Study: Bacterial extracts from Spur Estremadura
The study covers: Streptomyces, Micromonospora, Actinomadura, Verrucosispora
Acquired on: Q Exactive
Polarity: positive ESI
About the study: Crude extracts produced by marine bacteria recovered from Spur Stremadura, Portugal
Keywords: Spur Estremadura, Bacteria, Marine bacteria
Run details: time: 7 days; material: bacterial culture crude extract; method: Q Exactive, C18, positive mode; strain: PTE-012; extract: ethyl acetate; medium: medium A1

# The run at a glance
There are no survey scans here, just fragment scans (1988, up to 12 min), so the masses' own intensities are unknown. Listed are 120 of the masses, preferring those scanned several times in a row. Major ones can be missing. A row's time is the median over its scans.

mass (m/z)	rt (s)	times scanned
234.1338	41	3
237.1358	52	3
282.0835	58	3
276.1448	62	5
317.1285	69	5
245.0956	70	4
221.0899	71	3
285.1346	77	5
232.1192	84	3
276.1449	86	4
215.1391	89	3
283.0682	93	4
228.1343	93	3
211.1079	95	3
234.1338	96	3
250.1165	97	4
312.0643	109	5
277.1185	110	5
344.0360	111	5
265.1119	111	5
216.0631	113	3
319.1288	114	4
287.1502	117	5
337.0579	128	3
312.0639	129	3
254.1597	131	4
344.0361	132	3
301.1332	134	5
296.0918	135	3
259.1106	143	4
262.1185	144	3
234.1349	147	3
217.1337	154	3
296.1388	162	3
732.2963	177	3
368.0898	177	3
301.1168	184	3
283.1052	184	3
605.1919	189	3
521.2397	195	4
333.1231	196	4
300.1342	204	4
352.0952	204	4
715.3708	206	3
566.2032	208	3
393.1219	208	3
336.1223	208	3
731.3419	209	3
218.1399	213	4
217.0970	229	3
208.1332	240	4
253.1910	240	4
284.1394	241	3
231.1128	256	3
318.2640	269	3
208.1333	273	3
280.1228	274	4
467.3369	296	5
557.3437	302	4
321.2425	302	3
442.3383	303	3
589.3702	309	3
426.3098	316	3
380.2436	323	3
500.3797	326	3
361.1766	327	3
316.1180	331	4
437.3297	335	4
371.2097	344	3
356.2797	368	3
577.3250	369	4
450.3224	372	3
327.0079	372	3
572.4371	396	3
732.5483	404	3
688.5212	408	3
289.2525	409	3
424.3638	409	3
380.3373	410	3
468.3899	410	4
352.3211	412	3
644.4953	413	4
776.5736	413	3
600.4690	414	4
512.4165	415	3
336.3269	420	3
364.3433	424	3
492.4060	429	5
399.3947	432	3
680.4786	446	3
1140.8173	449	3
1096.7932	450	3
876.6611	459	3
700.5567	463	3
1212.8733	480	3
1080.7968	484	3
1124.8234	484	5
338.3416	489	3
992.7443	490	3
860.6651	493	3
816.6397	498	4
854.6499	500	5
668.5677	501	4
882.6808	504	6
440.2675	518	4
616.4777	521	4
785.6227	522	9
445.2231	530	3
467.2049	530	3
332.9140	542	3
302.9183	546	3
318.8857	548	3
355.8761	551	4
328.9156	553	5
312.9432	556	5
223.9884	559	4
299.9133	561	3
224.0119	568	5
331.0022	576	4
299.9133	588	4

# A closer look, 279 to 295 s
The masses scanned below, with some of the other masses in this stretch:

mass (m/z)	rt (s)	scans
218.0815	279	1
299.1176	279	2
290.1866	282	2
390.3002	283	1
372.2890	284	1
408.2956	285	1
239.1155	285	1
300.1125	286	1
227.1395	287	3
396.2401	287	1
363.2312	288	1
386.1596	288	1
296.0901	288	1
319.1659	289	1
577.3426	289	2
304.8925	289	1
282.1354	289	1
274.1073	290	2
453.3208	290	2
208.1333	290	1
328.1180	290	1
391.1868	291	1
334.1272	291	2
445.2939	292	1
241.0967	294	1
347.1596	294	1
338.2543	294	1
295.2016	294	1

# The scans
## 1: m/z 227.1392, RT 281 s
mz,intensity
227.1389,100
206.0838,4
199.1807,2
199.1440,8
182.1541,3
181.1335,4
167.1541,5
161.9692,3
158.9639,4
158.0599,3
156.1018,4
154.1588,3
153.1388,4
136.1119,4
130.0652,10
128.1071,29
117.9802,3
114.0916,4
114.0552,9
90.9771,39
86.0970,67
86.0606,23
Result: Tentatively cyclo(L-Leu-L-4-Hyp), CC(C)CC1NC(=O)C2CC(O)CN2C1=O or a related isomer (C11H18N2O3, [M+H]+). Class: Carboxylic acids and derivatives.
Fragment ions:
- m/z 86.0606 C4H8NO+
- m/z 86.0970 C5H12N+
- m/z 114.0552 C5H8NO2+
- m/z 114.0916 C6H12NO+
- m/z 128.1071 C7H14NO+ loss of C4H5NO2
- m/z 130.0652 C9H8N+
- m/z 136.1119 C9H14N+ loss of C2H5NO3
- m/z 153.1388 C9H17N2+ loss of C2H2O3
- m/z 156.1018 C8H14NO2+ loss of C3H5NO
- m/z 181.1335 C10H17N2O+ loss of CH2O2
- m/z 199.1440 C10H19N2O2+ loss of CO
- m/z 227.1389 C11H19N2O3+ (precursor)

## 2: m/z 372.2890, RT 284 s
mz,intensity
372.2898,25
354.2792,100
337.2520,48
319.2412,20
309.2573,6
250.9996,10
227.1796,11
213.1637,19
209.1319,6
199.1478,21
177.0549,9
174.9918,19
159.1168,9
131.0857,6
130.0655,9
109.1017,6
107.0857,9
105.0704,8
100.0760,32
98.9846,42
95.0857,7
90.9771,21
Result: Composition C24H38NO2+; not identified further. Class: Steroids and steroid derivatives.
Fragment ions:
- m/z 95.0857 C7H11+
- m/z 100.0760 C5H10NO+
- m/z 105.0704 C8H9+
- m/z 107.0857 C8H11+
- m/z 109.1017 C8H13+
- m/z 130.0655 C9H8N+
- m/z 131.0857 C10H11+
- m/z 159.1168 C12H15+
- m/z 199.1478 C15H19+
- m/z 213.1637 C16H21+
- m/z 227.1796 C17H23+
- m/z 309.2573 C23H33+ loss of CH5NO2
- m/z 319.2412 C24H31+ loss of 2 H2O + NH3
- m/z 337.2520 C24H33O+ loss of H2O + NH3
- m/z 354.2792 C24H36NO+ loss of H2O
- m/z 372.2898 C24H38NO2+ (precursor)

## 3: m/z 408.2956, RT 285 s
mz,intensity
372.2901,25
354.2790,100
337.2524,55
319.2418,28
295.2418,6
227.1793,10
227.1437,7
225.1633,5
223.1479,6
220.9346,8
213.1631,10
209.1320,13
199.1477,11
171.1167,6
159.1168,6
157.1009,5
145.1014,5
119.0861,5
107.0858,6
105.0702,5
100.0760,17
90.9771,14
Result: By mass alone: 171.1167 C13H15+, 159.1168 C12H15+, 145.1014 C11H13+, 119.0861 C9H11+, 107.0858 C8H11+, 100.0760 C5H10NO+.

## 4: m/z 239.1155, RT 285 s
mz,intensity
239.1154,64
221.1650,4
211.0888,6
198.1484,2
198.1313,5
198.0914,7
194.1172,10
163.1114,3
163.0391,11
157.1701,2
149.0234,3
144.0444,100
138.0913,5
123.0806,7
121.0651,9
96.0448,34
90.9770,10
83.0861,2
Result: Best ion formula, uncertain: C13H16N2NaO+. Another ion of the same compound would help confirm this.
Fragment ions:
- m/z 96.0448 C5H6NO+
- m/z 121.0651 C8H9O+
- m/z 123.0806 C8H11O+
- m/z 138.0913 C8H12NO+
- m/z 144.0444 C9H6NO+ loss of C4H10NNa
- m/z 198.0914 C13H12NO+
- m/z 239.1154 C13H16N2NaO+ (precursor)

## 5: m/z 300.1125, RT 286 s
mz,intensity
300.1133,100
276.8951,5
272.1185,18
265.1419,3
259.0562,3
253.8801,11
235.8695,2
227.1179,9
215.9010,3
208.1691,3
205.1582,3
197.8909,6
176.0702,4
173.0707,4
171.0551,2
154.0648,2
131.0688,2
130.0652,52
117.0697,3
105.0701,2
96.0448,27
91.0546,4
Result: Likely formula C19H13N3O ([M+H]+, ion C19H14N3O+).
Fragment ions:
- m/z 91.0546 C7H7+
- m/z 96.0448 C5H6NO+
- m/z 117.0697 C9H9+
- m/z 130.0652 C9H8N+
- m/z 154.0648 C11H8N+
- m/z 171.0551 C10H7N2O+
- m/z 173.0707 C10H9N2O+
- m/z 272.1185 C18H14N3+ loss of CO
- m/z 300.1133 C19H14N3O+ (precursor)

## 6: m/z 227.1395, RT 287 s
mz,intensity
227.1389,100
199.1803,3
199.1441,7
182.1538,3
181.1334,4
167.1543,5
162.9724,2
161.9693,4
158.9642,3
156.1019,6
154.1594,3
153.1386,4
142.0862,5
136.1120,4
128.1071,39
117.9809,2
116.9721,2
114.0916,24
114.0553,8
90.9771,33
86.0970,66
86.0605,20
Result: Tentatively cyclo(L-Leu-L-4-Hyp), CC(C)CC1NC(=O)C2CC(O)CN2C1=O or a related isomer (C11H18N2O3, [M+H]+). Class: Carboxylic acids and derivatives.
Fragment ions:
- m/z 86.0605 C4H8NO+
- m/z 86.0970 C5H12N+
- m/z 114.0553 C5H8NO2+
- m/z 114.0916 C6H12NO+
- m/z 128.1071 C7H14NO+ loss of C4H5NO2
- m/z 136.1120 C9H14N+ loss of C2H5NO3
- m/z 142.0862 C7H12NO2+ loss of C4H7NO
- m/z 153.1386 C9H17N2+ loss of C2H2O3
- m/z 156.1019 C8H14NO2+ loss of C3H5NO
- m/z 181.1334 C10H17N2O+ loss of CH2O2
- m/z 199.1441 C10H19N2O2+ loss of CO
- m/z 227.1389 C11H19N2O3+ (precursor)

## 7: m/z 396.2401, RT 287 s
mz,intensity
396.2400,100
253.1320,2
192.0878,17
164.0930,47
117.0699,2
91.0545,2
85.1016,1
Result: No annotation.

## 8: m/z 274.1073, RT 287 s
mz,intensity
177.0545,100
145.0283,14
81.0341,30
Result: Composition C15H16NO4+; not identified further. Class: Cinnamic acids and derivatives.
Fragment ions:
- m/z 81.0341 C5H5O+
- m/z 145.0283 C9H5O2+
- m/z 177.0545 C10H9O3+ loss of C5H7NO

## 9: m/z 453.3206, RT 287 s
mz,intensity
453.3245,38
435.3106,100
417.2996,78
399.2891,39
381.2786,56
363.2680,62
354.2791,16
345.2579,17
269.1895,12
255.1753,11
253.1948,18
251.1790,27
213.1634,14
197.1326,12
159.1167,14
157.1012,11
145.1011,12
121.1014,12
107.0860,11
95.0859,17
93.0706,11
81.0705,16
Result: Likely formula C26H44O6 ([M+H]+, ion C26H45O6+). Class: Steroids and steroid derivatives.
Fragment ions:
- m/z 81.0705 C6H9+
- m/z 93.0706 C7H9+
- m/z 95.0859 C7H11+
- m/z 107.0860 C8H11+
- m/z 121.1014 C9H13+
- m/z 145.1011 C11H13+
- m/z 157.1012 C12H13+
- m/z 159.1167 C12H15+
- m/z 197.1326 C15H17+
- m/z 213.1634 C16H21+
- m/z 363.2680 C26H35O+
- m/z 381.2786 C26H37O2+
- m/z 399.2891 C26H39O3+ loss of 3 H2O
- m/z 417.2996 C26H41O4+ loss of 2 H2O
- m/z 435.3106 C26H43O5+ loss of H2O
- m/z 453.3245 C26H45O6+ (precursor)

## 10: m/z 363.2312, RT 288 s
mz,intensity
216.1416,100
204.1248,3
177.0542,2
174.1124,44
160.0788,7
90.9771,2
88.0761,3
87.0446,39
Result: By mass alone: 87.0446 C4H7O2+. Candidate ion formulas, none certain: C17H35N2O4S+, score 0.30.

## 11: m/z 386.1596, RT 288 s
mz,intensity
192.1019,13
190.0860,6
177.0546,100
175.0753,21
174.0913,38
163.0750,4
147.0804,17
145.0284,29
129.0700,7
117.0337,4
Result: Likely formula C21H23NO6 ([M+H]+, ion C21H24NO6+).
Fragment ions:
- m/z 129.0700 C10H9+
- m/z 145.0284 C9H5O2+
- m/z 147.0804 C10H11O+
- m/z 174.0913 C11H12NO+
- m/z 175.0753 C11H11O2+
- m/z 177.0546 C10H9O3+
- m/z 190.0860 C11H12NO2+
- m/z 192.1019 C11H14NO2+

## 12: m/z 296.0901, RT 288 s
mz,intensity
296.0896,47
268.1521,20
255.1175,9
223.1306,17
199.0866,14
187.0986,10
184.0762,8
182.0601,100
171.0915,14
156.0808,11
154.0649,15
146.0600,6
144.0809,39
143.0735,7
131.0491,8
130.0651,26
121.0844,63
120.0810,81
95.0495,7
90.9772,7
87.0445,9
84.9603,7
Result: Likely COc1cc(C=CC(=O)NCc2ccco2)ccc1O (C15H15NO4, [M+Na]+). Class: Cinnamic acids and derivatives. Another ion of the same compound would help confirm this.
Fragment ions:
- m/z 87.0445 C4H7O2+
- m/z 95.0495 C6H7O+
- m/z 120.0810 C8H10N+
- m/z 130.0651 C9H8N+
- m/z 131.0491 C9H7O+
- m/z 144.0809 C10H10N+
- m/z 146.0600 C9H8NO+
- m/z 154.0649 C11H8N+
- m/z 156.0808 C11H10N+
- m/z 182.0601 C12H8NO+
- m/z 184.0762 C12H10NO+
- m/z 296.0896 C15H15NNaO4+ (precursor)

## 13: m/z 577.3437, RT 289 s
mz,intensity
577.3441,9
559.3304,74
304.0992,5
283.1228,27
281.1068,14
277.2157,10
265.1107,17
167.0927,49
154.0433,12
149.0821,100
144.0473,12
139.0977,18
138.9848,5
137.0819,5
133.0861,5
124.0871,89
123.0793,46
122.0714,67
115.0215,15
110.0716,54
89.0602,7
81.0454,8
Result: By mass alone: 139.0977 C6H11N4+, 89.0602 C4H9O2+, 81.0454 C4H5N2+.

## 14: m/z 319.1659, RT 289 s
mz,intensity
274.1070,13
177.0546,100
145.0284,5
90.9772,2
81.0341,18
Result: Tentatively Terragine B, O=C(Cc1ccccc1)N(O)CCCCCN1C(=O)CCC1=O (C17H22N2O4, [M+H]+). This scan alone may not settle the call.
Structure candidates for C17H22N2O4 [M+H]+, most likely first:
- Terragine B, O=C(Cc1ccccc1)N(O)CCCCCN1C(=O)CCC1=O (0.63)
- other (0.37)
Fragment ions:
- m/z 81.0341 C5H5O+
- m/z 145.0284 C9H5O2+
- m/z 177.0546 C10H9O3+
- m/z 274.1070 C15H16NO4+ loss of C2H7N

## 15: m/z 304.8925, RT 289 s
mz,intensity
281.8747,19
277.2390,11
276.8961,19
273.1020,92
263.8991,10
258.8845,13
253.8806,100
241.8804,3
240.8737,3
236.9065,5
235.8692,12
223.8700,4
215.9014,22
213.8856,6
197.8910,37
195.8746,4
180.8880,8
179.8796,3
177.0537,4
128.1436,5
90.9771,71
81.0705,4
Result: Reads as inorganic or metal-containing ion.

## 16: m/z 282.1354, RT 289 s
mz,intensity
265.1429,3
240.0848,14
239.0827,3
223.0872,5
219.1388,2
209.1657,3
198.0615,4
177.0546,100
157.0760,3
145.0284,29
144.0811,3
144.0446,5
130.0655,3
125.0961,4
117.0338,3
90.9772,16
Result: Composition C14H20NO5+; not identified further. Class: Cinnamic acids and derivatives.
Fragment ions:
- m/z 144.0446 C9H6NO+
- m/z 145.0284 C9H5O2+
- m/z 177.0546 C10H9O3+

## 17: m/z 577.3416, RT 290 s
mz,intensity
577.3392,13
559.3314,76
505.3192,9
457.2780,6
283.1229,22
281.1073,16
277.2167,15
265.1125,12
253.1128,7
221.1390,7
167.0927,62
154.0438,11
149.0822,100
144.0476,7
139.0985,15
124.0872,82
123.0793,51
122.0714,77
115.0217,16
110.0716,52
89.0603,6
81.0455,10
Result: Precursor loses H2O to 559.3314. By mass alone: 89.0603 C4H9O2+, 81.0455 C4H5N2+. Candidate ion formulas, none certain: C30H49N4O5S+, score 0.26.

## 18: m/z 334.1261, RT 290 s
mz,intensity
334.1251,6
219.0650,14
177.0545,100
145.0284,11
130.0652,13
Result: Likely formula C17H19NO6 ([M+H]+, ion C17H20NO6+).
Structure candidates for C17H19NO6 [M+H]+, most likely first:
- COc1cc(C=CC(=O)N2CCCC2C(=O)O)ccc1OC(C)=O (in silico) (0.23)
- other (0.77)
Fragment ions:
- m/z 130.0652 C9H8N+
- m/z 145.0284 C9H5O2+
- m/z 177.0545 C10H9O3+
- m/z 219.0650 C12H11O4+
- m/z 334.1251 C17H20NO6+ (precursor)

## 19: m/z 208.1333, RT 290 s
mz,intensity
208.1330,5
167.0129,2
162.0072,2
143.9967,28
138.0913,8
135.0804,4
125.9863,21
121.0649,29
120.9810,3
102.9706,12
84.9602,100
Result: Composition C12H18NO2+; not identified further. Much of the strong signal is not assigned to this ion.

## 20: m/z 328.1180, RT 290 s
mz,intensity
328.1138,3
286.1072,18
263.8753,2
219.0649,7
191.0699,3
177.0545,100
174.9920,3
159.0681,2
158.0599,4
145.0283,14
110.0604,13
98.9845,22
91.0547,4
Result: Likely formula C18H17NO5 ([M+H]+, ion C18H18NO5+).
Fragment ions:
- m/z 110.0604 C6H8NO+
- m/z 145.0283 C9H5O2+
- m/z 177.0545 C10H9O3+
- m/z 219.0649 C12H11O4+
- m/z 286.1072 C16H16NO4+ loss of C2H2O

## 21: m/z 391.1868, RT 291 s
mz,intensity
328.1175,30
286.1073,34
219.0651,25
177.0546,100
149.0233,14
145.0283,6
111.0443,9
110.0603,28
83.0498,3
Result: Best ion formula, uncertain: C20H27N2O6+. This scan alone may not settle the call.
Fragment ions:
- m/z 110.0603 C6H8NO+
- m/z 111.0443 C6H7O2+
- m/z 145.0283 C9H5O2+
- m/z 149.0233 C8H5O3+
- m/z 177.0546 C10H9O3+
- m/z 219.0651 C12H11O4+
- m/z 286.1073 C16H16NO4+
- m/z 328.1175 C18H18NO5+

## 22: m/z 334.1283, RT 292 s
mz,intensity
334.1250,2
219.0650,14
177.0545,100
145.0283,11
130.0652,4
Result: Best ion formula, uncertain: C17H20NO6+.
Fragment ions:
- m/z 130.0652 C9H8N+
- m/z 145.0283 C9H5O2+
- m/z 177.0545 C10H9O3+
- m/z 219.0650 C12H11O4+
- m/z 334.1250 C17H20NO6+ (precursor)

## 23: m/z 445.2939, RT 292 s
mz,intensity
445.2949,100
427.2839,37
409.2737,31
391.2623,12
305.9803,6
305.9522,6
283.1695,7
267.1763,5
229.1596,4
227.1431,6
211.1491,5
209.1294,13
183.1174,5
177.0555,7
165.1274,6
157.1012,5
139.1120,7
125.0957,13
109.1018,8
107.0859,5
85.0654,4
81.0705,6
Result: Composition C27H41O5+; not identified further. This scan alone may not settle the call.
Fragment ions:
- m/z 81.0705 C6H9+
- m/z 85.0654 C5H9O+
- m/z 107.0859 C8H11+
- m/z 109.1018 C8H13+
- m/z 125.0957 C8H13O+
- m/z 139.1120 C9H15O+
- m/z 157.1012 C12H13+
- m/z 165.1274 C11H17O+
- m/z 177.0555 C10H9O3+
- m/z 183.1174 C14H15+
- m/z 211.1491 C16H19+
- m/z 227.1431 C16H19O+
- m/z 229.1596 C16H21O+
- m/z 283.1695 C19H23O2+
- m/z 391.2623 C27H35O2+ loss of 3 H2O
- m/z 409.2737 C27H37O3+ loss of 2 H2O
- m/z 427.2839 C27H39O4+ loss of H2O
- m/z 445.2949 C27H41O5+ (precursor)

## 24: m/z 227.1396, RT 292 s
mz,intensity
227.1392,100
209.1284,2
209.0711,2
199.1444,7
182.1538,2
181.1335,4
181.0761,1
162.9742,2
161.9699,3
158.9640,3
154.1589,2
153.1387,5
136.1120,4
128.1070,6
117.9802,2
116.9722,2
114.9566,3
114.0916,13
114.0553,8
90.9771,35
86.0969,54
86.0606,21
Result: Tentatively cyclo(L-Leu-L-4-Hyp), CC(C)CC1NC(=O)C2CC(O)CN2C1=O or a related isomer (C11H18N2O3, [M+H]+). Class: Carboxylic acids and derivatives.
Structure candidates for C11H18N2O3 [M+H]+, most likely first:
- cyclo(L-Leu-L-4-Hyp), CC(C)CC1NC(=O)C2CC(O)CN2C1=O (0.09)
- CCC(C)C1NC(=O)C2CC(O)CN2C1=O (0.03)
- other (0.88)
Fragment ions:
- m/z 86.0606 C4H8NO+
- m/z 86.0969 C5H12N+
- m/z 114.0553 C5H8NO2+
- m/z 114.0916 C6H12NO+
- m/z 128.1070 C7H14NO+ loss of C4H5NO2
- m/z 136.1120 C9H14N+ loss of C2H5NO3
- m/z 153.1387 C9H17N2+ loss of C2H2O3
- m/z 181.1335 C10H17N2O+ loss of CH2O2
- m/z 199.1444 C10H19N2O2+ loss of CO
- m/z 227.1392 C11H19N2O3+ (precursor)

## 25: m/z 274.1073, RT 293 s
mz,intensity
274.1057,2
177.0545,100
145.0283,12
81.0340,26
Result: Comes out with scan 12, and together they fit one molecule, C15H15NO4, as [M+Na]+ there and [M+H]+ here. So this ion is probably C15H16NO4+.
Fragment ions:
- m/z 81.0340 C5H5O+
- m/z 145.0283 C9H5O2+
- m/z 177.0545 C10H9O3+ loss of C5H7NO
- m/z 274.1057 C15H16NO4+ (precursor)

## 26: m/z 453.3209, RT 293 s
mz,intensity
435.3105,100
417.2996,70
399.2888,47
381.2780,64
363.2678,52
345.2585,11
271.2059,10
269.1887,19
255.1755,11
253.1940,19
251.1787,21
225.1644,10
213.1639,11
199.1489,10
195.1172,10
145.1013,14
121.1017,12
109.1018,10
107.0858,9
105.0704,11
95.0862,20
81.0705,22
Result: Likely formula C26H44O6 ([M+H]+, ion C26H45O6+). Class: Steroids and steroid derivatives.
Fragment ions:
- m/z 81.0705 C6H9+
- m/z 95.0862 C7H11+
- m/z 105.0704 C8H9+
- m/z 107.0858 C8H11+
- m/z 109.1018 C8H13+
- m/z 121.1017 C9H13+
- m/z 145.1013 C11H13+
- m/z 195.1172 C15H15+
- m/z 199.1489 C15H19+
- m/z 213.1639 C16H21+
- m/z 225.1644 C17H21+
- m/z 363.2678 C26H35O+
- m/z 381.2780 C26H37O2+
- m/z 399.2888 C26H39O3+ loss of 3 H2O
- m/z 417.2996 C26H41O4+ loss of 2 H2O
- m/z 435.3105 C26H43O5+ loss of H2O

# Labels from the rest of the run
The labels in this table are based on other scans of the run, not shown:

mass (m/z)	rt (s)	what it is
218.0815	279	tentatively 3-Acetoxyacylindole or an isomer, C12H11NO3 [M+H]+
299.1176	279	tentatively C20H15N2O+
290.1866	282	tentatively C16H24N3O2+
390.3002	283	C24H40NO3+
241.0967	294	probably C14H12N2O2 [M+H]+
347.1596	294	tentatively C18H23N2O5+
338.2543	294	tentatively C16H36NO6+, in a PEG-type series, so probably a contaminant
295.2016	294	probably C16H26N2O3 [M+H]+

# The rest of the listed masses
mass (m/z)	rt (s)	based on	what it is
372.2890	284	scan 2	C24H38NO2+
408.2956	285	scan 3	not assigned
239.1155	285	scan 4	tentatively C13H16N2NaO+
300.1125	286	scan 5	probably C19H13N3O [M+H]+
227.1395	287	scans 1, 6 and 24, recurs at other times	tentatively cyclo(L-Leu-L-4-Hyp) or an isomer, C11H18N2O3 [M+H]+ (perhaps background, or a peak's tail)
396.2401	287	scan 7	not assigned
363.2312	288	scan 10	not assigned
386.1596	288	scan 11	probably C21H23NO6 [M+H]+
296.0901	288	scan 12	likely COc1cc(C=CC(=O)NCc2ccco2)ccc1O, C15H15NO4 [M+Na]+
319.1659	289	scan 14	tentatively Terragine B, C17H22N2O4 [M+H]+
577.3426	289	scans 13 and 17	not assigned
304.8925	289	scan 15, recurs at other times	probably an inorganic or metal-containing ion (perhaps background, or a peak's tail)
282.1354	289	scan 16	C14H20NO5+
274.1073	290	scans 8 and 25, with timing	probably [M+H]+ of the molecule that gives 296.0901 (likely COc1cc(C=CC(=O)NCc2ccco2)ccc1O)
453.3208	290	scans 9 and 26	probably C26H44O6 [M+H]+
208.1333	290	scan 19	probably C12H18NO2+ (the spectrum may be mixed)
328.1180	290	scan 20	probably C18H17NO5 [M+H]+
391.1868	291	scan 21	tentatively C20H27N2O6+
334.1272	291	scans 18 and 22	probably C17H19NO6 [M+H]+
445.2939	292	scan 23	probably C27H41O5+

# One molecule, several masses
- At 288 s, 2 masses probably come from one molecule, likely COc1cc(C=CC(=O)NCc2ccco2)ccc1O (C15H15NO4): 296.0901 [M+Na]+ and 274.1073 [M+H]+.